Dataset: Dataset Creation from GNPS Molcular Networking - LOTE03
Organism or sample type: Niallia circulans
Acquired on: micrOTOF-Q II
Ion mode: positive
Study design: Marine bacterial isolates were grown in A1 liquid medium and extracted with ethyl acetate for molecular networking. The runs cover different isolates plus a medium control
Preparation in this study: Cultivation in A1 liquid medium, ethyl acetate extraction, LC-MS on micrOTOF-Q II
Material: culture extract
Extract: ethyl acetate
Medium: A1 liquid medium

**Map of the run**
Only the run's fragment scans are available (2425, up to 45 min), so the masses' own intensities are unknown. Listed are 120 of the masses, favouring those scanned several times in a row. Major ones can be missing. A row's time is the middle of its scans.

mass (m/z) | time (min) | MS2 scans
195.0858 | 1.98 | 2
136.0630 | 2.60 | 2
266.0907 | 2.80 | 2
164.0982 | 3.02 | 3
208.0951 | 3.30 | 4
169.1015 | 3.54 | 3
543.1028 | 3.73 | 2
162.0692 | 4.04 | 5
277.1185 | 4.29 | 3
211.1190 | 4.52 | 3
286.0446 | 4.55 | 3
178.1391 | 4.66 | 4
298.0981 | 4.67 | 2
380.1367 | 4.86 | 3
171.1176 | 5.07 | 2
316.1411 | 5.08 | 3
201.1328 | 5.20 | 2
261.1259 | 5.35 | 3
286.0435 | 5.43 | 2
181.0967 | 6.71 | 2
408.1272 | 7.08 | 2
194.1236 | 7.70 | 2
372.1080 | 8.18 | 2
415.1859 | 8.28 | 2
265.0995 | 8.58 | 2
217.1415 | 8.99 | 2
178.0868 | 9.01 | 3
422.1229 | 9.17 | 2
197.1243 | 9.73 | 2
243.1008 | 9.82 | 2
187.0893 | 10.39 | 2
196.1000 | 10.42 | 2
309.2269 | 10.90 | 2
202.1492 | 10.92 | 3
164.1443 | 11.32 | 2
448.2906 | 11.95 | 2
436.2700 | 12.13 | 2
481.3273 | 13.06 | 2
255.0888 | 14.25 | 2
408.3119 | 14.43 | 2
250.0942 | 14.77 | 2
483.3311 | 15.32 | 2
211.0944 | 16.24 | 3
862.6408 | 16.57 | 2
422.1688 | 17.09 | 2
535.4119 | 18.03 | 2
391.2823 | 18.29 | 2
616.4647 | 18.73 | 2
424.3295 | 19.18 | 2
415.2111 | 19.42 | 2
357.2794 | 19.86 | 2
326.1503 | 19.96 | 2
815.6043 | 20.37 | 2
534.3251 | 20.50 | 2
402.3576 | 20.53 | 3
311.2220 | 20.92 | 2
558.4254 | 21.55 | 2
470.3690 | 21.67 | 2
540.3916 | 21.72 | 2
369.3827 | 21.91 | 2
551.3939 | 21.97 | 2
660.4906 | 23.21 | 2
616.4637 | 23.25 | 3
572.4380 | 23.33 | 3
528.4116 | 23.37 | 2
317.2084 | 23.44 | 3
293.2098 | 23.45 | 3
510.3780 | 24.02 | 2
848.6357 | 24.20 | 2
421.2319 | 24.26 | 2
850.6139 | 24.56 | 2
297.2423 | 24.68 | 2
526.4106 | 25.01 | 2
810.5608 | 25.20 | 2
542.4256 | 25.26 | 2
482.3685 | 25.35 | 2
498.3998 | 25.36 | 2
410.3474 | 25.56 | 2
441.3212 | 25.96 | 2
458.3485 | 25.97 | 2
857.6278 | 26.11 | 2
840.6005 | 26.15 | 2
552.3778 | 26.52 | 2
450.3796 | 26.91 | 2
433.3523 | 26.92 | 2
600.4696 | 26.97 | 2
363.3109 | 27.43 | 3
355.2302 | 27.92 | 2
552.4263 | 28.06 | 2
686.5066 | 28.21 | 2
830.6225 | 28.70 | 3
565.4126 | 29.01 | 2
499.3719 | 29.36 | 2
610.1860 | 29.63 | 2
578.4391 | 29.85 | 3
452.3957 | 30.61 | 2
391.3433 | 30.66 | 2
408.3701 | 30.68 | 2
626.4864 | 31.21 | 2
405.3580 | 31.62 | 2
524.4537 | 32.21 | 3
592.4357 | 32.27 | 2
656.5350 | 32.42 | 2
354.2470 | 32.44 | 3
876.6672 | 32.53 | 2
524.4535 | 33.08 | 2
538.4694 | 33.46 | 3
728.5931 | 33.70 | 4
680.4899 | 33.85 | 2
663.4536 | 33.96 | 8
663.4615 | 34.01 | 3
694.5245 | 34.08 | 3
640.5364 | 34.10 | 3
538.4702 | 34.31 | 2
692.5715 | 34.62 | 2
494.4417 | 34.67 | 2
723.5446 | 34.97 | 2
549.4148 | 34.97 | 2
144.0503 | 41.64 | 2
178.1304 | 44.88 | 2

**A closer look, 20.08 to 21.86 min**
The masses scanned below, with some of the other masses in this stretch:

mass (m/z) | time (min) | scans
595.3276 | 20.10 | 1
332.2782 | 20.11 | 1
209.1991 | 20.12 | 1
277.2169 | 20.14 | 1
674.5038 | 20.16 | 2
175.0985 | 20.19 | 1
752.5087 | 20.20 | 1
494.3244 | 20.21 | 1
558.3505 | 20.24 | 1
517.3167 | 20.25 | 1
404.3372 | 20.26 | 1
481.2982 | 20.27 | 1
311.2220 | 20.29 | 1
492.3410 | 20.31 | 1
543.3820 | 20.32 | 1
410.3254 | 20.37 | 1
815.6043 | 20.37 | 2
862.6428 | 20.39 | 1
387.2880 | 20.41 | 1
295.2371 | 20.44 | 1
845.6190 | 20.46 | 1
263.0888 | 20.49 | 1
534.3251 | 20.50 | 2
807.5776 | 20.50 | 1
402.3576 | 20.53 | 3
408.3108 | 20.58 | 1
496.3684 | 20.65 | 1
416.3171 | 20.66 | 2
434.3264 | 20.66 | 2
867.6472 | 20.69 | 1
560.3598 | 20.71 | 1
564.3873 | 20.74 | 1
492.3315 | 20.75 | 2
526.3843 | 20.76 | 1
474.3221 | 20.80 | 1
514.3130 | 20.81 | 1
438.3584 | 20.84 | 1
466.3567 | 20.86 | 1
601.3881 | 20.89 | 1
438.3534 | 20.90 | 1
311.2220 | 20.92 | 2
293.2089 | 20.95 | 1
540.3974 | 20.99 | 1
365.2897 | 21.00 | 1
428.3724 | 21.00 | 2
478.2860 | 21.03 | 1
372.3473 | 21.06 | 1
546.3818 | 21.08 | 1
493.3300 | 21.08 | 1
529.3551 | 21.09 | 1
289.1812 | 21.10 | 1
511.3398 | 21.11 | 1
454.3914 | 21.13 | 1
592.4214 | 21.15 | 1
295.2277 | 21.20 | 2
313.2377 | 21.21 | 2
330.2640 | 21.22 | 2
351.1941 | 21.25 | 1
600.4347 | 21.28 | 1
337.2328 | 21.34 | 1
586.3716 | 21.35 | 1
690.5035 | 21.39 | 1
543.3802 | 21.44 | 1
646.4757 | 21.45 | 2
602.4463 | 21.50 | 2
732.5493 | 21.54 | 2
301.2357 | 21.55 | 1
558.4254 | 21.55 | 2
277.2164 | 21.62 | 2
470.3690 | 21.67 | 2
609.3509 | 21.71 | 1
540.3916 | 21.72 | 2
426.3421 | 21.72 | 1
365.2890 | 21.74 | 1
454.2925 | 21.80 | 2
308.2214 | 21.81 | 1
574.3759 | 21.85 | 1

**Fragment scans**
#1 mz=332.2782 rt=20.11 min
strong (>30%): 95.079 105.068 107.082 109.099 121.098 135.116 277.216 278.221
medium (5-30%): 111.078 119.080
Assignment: No confident match or formula.

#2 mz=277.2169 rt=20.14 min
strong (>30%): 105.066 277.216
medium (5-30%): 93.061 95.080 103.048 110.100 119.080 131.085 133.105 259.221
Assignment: Ion formula probably C18H29O2+. Much of the strong signal is not assigned to this ion.

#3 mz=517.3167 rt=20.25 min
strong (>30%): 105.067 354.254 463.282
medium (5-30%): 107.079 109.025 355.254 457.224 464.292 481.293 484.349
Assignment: Composition C30H45O7+; not identified further. Estimated probability 0.91.
Peak formulas, by exact mass: m/z 463.282 C30H39O4+ (3 H2O lost); m/z 481.293 C30H41O5+ (2 H2O lost)
Ranked candidates for C30H44O7 [M+H]+: Ganoderic acid epsilon, CC(=CC(O)CC(C)C1CC(=O)C2(C)C3=C(C(=O)CC12C)C1(C)CCC(O)C(C)(C)C1CC3O)C(=O)O 20%; Resinacein S, CC(CC(=O)C(O)C(C)C(=O)O)C1CC(=O)C2(C)C3=C(C(=O)CC12C)C1(C)CCC(O)C(C)(C)C1CC3 3%; none of these 77%

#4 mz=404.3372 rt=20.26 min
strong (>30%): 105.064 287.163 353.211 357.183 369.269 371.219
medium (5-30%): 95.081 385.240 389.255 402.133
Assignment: No annotation.

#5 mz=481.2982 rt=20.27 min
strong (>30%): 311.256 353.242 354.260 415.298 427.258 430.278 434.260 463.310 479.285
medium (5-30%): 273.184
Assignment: Unassigned.

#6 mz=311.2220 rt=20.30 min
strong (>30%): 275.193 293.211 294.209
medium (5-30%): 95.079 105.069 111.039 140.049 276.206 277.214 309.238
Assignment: C18H31O4+; most likely C18H30O4 as [M+H]+. No structure assigned.

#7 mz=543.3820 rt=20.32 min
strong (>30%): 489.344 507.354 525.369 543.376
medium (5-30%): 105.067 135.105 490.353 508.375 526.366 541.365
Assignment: Ion formula probably C32H51N2O5+. Estimated probability 0.61.
Peak formulas, by exact mass: m/z 490.353 C29H48NO5+ (C3H3N lost); m/z 525.369 C32H49N2O4+ (H2O lost); m/z 543.376 C32H51N2O5+ precursor
Ranked candidates for C32H50N2O5 [M+H]+: Cc1nc(C)c(COC(=O)CCC(C)C2CCC3C4C(O)CC5CC(O)CCC5(C)C4CC(O)C23C)nc1C 10%; Cc1nc(C)c(CC(CC(C)C2CCC3C4C(O)CC5CC(O)CCC5(C)C4CC(O)C23C)C(=O)O)nc1C 9%; none of these 81%

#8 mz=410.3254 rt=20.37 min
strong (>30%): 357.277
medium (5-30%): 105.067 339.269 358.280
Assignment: [M+NH4]+ of C24H40O4; probably ChenoDeoxyCholic acid, CC(CCC(=O)O)C1CCC2C3C(O)CC4CC(O)CCC4(C)C3CCC12C or a near isomer. A better scan would help confirm this. Estimated probability 0.76.
Peak formulas, by exact mass: m/z 339.269 C24H35O+; m/z 357.277 C24H37O2+ (2 H2O + NH3 lost)

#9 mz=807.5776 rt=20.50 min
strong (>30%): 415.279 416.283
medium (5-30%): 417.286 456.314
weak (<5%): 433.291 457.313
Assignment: Composition C48H80NaO8+; not identified further. Estimated probability 1.00.
Peak formulas, by exact mass: m/z 415.279 C24H40NaO4+; m/z 457.313 C23H46NaO7+
Ranked candidates for C24H40O4 [2M+Na]+: Deoxycholic acid, CC(CCC(=O)O)C1CCC2C3CCC4CC(O)CCC4(C)C3CC(O)C12C 16%; ChenoDeoxyCholic acid, CC(CCC(=O)O)C1CCC2C3C(O)CC4CC(O)CCC4(C)C3CCC12C 11%; Hyodeoxycholic acid, CC(CCC(=O)O)C1CCC2C3CC(O)C4CC(O)CCC4(C)C3CCC12C 7%; CC(CCC(=O)O)C1CCC2C3CCC4CC(O)CCC4(C)C3C(O)CC12C 4%; none of these 62%

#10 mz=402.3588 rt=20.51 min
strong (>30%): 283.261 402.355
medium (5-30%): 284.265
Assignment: [M]+ of C23H48NO4; probably 2-hexadecanoyloxyethyl-bis(2-hydroxyethyl)-methylazanium, CCCCCCCCCCCCCCCC(=O)OCC[N+](C)(CCO)CCO or a near isomer. Estimated probability 0.70.
Peak formulas, by exact mass: m/z 283.261 C18H35O2+ (C5H13NO2 lost); m/z 402.355 C23H48NO4+ precursor

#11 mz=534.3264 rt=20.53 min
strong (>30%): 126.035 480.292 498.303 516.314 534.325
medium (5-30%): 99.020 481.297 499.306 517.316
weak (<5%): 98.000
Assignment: Ion formula probably C30H48NO5S+. Estimated probability 0.58.
Peak formulas, by exact mass: m/z 480.292 C30H42NO2S+ (3 H2O lost); m/z 498.303 C30H44NO3S+ (2 H2O lost); m/z 516.314 C30H46NO4S+ (H2O lost); m/z 534.325 C30H48NO5S+ precursor
Ranked candidates for C30H47NO5S [M+H]+: Cc1ncsc1CCOC(=O)CCC(C)C1CCC2C3C(O)CC4CC(O)CCC4(C)C3CC(O)C12C (in silico) 15%; none of these 85%

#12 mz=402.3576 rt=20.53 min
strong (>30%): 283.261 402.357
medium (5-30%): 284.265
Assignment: Ion formula probably C23H48NO4+. A better scan would help confirm this.

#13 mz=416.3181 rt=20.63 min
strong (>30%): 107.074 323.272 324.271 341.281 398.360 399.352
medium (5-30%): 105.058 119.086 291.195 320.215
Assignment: Fragments with one fitting formula: 119.086 C9H11+.

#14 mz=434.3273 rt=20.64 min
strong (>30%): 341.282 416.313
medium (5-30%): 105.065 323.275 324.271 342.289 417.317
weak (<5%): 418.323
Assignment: [M+H]+, C26H43NO4, C1CC(C(C)CCC(=O)NCC(=O)O)C2(C)CCC3C(CCC4CC(O)CCC43C)C12, Glycolithocholic acid [level 2].
Peak formulas, by exact mass: m/z 323.275 C24H35+; m/z 341.282 C24H37O+ (C2H7NO3 lost)

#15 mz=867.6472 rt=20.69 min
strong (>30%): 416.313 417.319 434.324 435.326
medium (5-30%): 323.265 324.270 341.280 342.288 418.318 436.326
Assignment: Elutes with scan 14, and together they fit one molecule, C26H43NO4, as [M+H]+ there and [2M+H]+ here. So this ion is probably C52H87N2O8+.
Peak formulas, by exact mass: m/z 324.270 C23H34N+; m/z 341.280 C19H37N2O3+; m/z 435.326 C30H43O2+; m/z 436.326 C22H46NO7+

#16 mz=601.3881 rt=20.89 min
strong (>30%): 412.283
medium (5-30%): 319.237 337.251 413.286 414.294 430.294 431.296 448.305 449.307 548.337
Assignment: C34H53N2O7+; most likely C34H49NO7 as [M+NH4]+. No structure assigned. Estimated probability 0.97. Likely class: Steroids and steroid derivatives.
Peak formulas, by exact mass: m/z 319.237 C19H31N2O2+; m/z 430.294 C26H40NO4+ (C8H13NO3 lost); m/z 448.305 C26H42NO5+ (C8H11NO2 lost); m/z 548.337 C34H46NO5+ (2 H2O + NH3 lost)
Ranked candidates for C34H49NO7 [M+NH4]+: CC(CCC(=O)NCC(=O)O)C1CCC2C3C(O)CC4CC(OC(=O)Cc5ccccc5)CCC4(C)C3CC(O)C12C (in silico) 9%; CC(CCC(=O)NCC(=O)O)C1CCC2C3C(O)CC4CC(O)CCC4(C)C3CC(OC(=O)Cc3ccccc3)C12C (in silico) 5%; none of these 86%

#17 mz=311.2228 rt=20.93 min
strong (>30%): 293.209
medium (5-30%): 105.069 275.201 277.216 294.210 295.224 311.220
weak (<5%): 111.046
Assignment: Ion formula probably C18H31O4+. A better scan would help confirm this.

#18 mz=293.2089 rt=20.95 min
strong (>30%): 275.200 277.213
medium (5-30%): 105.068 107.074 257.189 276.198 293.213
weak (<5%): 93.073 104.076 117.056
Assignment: No annotation.

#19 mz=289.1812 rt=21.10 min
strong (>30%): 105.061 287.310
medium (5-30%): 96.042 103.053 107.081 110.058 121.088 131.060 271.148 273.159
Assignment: No confident match or formula.

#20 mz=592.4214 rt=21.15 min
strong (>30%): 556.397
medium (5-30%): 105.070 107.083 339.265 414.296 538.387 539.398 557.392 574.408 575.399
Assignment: Composition C34H58NO7+; not identified further. Estimated probability 0.92.
Peak formulas, by exact mass: m/z 105.070 C8H9+; m/z 556.397 C34H54NO5+ (2 H2O lost); m/z 574.408 C34H56NO6+ (H2O lost); m/z 575.399 C34H55O7+ (NH3 lost)

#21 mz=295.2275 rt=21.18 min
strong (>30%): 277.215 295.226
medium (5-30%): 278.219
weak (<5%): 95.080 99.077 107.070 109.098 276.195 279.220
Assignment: C18H31O3+; most likely C18H30O3 as [M+H]+. No structure assigned. Estimated probability 0.96.
Peak formulas, by exact mass: m/z 107.070 C4H11O3+ (C14H20 lost); m/z 277.215 C18H29O2+ (H2O lost); m/z 295.226 C18H31O3+ precursor

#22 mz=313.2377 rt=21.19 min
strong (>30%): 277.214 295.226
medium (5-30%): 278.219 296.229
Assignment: C18H33O4+; most likely C18H32O4 as [M+H]+. No structure assigned. Estimated probability 0.78.
Peak formulas, by exact mass: m/z 277.214 C18H29O2+ (2 H2O lost); m/z 295.226 C18H31O3+ (H2O lost)

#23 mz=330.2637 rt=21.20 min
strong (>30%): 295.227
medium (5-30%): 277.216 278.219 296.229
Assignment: Comes out with scan 22, and the two masses fit one molecule, C18H32O4, as [M+H]+ there and [M+NH4]+ here. The ion is then C18H36NO4+.
Peak formulas, by exact mass: m/z 277.216 C18H29O2+ (2 H2O + NH3 lost); m/z 295.227 C18H31O3+ (H2O + NH3 lost)
Ranked candidates for C18H32O4 [M+NH4]+: 10,13-dioxooctadecanoic acid, CCCCCC(=O)CCC(=O)CCCCCCCCC(=O)O 20%; CCCCCC1OC1CC1OC1CCCCCCCC(=O)O 6%; none of these 74%

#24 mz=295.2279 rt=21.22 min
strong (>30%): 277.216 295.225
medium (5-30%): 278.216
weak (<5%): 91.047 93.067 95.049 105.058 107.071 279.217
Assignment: C18H31O3+; most likely C18H30O3 as [M+H]+. No structure assigned. A better scan would help confirm this. Estimated probability 0.92.
Peak formulas, by exact mass: m/z 95.049 C6H7O+; m/z 277.216 C18H29O2+ (H2O lost); m/z 295.225 C18H31O3+ precursor

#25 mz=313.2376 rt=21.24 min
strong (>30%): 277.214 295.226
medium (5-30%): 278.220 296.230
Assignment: Composition C18H33O4+; not identified further. This ion alone may not settle the call. Estimated probability 0.94.
Peak formulas, by exact mass: m/z 295.226 C18H31O3+ (H2O lost)

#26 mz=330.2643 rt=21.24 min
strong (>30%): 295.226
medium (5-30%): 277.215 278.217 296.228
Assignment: Comes out with scan 22, and together they fit one molecule, C18H32O4, as [M+H]+ there and [M+NH4]+ here. So this ion is probably C18H36NO4+.
Peak formulas, by exact mass: m/z 277.215 C18H29O2+ (2 H2O + NH3 lost); m/z 295.226 C18H31O3+ (H2O + NH3 lost)
Ranked candidates for C18H32O4 [M+NH4]+: 10,13-dioxooctadecanoic acid, CCCCCC(=O)CCC(=O)CCCCCCCCC(=O)O 20%; CCCCCC1OC1CC1OC1CCCCCCCC(=O)O 6%; none of these 74%

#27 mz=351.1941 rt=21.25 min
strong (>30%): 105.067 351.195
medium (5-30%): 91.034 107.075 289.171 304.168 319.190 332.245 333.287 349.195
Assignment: Comes out with scan 22, and the two masses fit one molecule, C18H32O4, as [M+H]+ there and [M+K]+ here. The ion is then C18H32KO4+.

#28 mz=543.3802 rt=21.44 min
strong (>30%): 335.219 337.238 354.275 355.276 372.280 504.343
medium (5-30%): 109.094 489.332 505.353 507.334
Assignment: Formula candidates: C32H51N2O5+ 0.09.

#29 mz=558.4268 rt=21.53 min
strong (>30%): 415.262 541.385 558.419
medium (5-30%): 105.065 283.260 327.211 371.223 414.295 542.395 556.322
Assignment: Fragments with one fitting formula: 105.065 C3H9N2O2+.

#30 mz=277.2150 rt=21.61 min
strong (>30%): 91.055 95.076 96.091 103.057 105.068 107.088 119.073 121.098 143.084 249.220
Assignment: Losses from the precursor: CO to 249.220. Fragments with one fitting formula: 91.055 C7H7+. Commonly read as 91.055 (benzyl or tropylium), though other structures fit.

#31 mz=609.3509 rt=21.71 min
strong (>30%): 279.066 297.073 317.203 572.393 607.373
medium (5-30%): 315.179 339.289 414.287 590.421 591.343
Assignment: Losses from the precursor: H2O to 591.343.

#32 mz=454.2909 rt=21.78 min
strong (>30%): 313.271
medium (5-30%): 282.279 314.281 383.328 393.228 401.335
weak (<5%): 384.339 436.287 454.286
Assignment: Lipid: LPE 16:0 (C21H44NO7P, [M+H]+). Branching and the place of the chain on the backbone are not determined.
Peak formulas, by exact mass: m/z 282.279 C18H36NO+ (C3H9O6P lost)

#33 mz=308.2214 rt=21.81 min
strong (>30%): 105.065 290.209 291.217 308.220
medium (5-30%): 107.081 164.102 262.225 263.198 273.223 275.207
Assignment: Ion formula probably C18H30NO3+. A better scan would help confirm this.

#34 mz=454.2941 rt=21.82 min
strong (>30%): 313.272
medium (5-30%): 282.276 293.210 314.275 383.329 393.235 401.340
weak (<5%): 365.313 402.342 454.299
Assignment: lysophosphatidylethanolamine; LPE 16:0; C21H44NO7P; [M+H]+.
Peak formulas, by exact mass: m/z 293.210 C18H29O3+; m/z 454.299 C21H45NO7P+ precursor

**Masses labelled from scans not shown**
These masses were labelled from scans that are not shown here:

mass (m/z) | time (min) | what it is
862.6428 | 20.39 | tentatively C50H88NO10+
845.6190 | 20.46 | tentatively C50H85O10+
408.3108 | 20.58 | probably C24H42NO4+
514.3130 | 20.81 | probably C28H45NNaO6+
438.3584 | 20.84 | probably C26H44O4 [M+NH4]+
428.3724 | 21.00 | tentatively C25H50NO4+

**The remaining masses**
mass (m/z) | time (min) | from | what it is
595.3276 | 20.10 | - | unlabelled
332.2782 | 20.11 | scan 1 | unlabelled
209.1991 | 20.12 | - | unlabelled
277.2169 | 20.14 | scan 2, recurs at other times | tentatively C18H29O2+ (the spectrum may be mixed) (perhaps background, or a peak's tail)
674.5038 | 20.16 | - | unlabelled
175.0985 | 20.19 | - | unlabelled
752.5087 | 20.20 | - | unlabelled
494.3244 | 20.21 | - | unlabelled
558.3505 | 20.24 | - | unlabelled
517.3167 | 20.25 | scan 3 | C30H45O7+
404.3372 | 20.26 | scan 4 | unlabelled
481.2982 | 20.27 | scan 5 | unlabelled
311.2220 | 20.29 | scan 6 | probably C18H30O4 [M+H]+
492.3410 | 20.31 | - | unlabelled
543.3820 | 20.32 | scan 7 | tentatively C32H51N2O5+
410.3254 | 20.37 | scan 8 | likely ChenoDeoxyCholic acid or an isomer, C24H40O4 [M+NH4]+
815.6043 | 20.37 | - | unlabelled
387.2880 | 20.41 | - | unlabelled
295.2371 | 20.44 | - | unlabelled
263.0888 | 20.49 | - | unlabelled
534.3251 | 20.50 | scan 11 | tentatively C30H48NO5S+
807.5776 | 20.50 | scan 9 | C48H80NaO8+
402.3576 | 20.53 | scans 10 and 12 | likely 2-hexadecanoyloxyethyl-bis(2-hydroxyethyl)-methylazanium or an isomer, C23H48NO4 [M]+, usually a lab contaminant
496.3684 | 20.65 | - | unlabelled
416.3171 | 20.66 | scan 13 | unlabelled
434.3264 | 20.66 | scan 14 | putatively Glycolithocholic acid, C26H43NO4 [M+H]+
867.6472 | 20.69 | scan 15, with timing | probably [2M+H]+ of the molecule that gives 434.3264 (putatively Glycolithocholic acid)
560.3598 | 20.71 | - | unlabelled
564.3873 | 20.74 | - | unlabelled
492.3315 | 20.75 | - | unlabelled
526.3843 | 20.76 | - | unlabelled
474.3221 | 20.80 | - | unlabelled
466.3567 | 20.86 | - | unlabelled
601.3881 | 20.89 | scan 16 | probably C34H49NO7 [M+NH4]+
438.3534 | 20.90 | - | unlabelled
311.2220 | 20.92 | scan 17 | tentatively C18H31O4+
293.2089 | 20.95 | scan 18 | unlabelled
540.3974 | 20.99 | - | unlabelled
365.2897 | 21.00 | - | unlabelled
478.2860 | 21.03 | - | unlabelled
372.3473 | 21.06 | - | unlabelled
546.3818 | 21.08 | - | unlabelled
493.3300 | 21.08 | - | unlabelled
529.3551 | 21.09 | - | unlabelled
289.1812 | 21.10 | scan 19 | unlabelled
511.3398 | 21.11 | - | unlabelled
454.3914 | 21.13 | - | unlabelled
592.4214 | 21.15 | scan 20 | C34H58NO7+
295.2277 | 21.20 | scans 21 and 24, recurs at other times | probably C18H30O3 [M+H]+ (perhaps background, or a peak's tail)
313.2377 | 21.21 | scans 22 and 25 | probably C18H32O4 [M+H]+
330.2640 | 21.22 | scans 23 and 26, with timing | probably [M+NH4]+ of the molecule that gives 313.2377 (C18H32O4)
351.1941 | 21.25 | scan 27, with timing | probably [M+K]+ of the molecule that gives 313.2377 (C18H32O4)
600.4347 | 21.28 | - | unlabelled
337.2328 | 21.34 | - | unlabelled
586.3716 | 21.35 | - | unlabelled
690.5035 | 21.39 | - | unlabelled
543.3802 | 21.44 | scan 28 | unlabelled
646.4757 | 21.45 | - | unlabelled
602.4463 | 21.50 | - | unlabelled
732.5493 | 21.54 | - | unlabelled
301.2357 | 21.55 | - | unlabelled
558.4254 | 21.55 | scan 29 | unlabelled
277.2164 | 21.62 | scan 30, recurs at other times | unlabelled (perhaps background, or a peak's tail)
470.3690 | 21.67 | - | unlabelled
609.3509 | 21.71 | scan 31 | unlabelled
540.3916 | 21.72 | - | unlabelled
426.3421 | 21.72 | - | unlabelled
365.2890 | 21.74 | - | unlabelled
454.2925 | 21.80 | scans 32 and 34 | LPE 16:0, C21H44NO7P [M+H]+
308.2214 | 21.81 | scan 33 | tentatively C18H30NO3+
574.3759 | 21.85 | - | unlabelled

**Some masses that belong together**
- At 20.66 min, 2 masses probably come from one molecule, putatively Glycolithocholic acid (C26H43NO4): 434.3264 [M+H]+ and 867.6472 [2M+H]+.
- At 21.21 min, 3 masses probably come from one molecule, C18H32O4: 313.2377 [M+H]+, 330.2640 [M+NH4]+ and 351.1941 [M+K]+.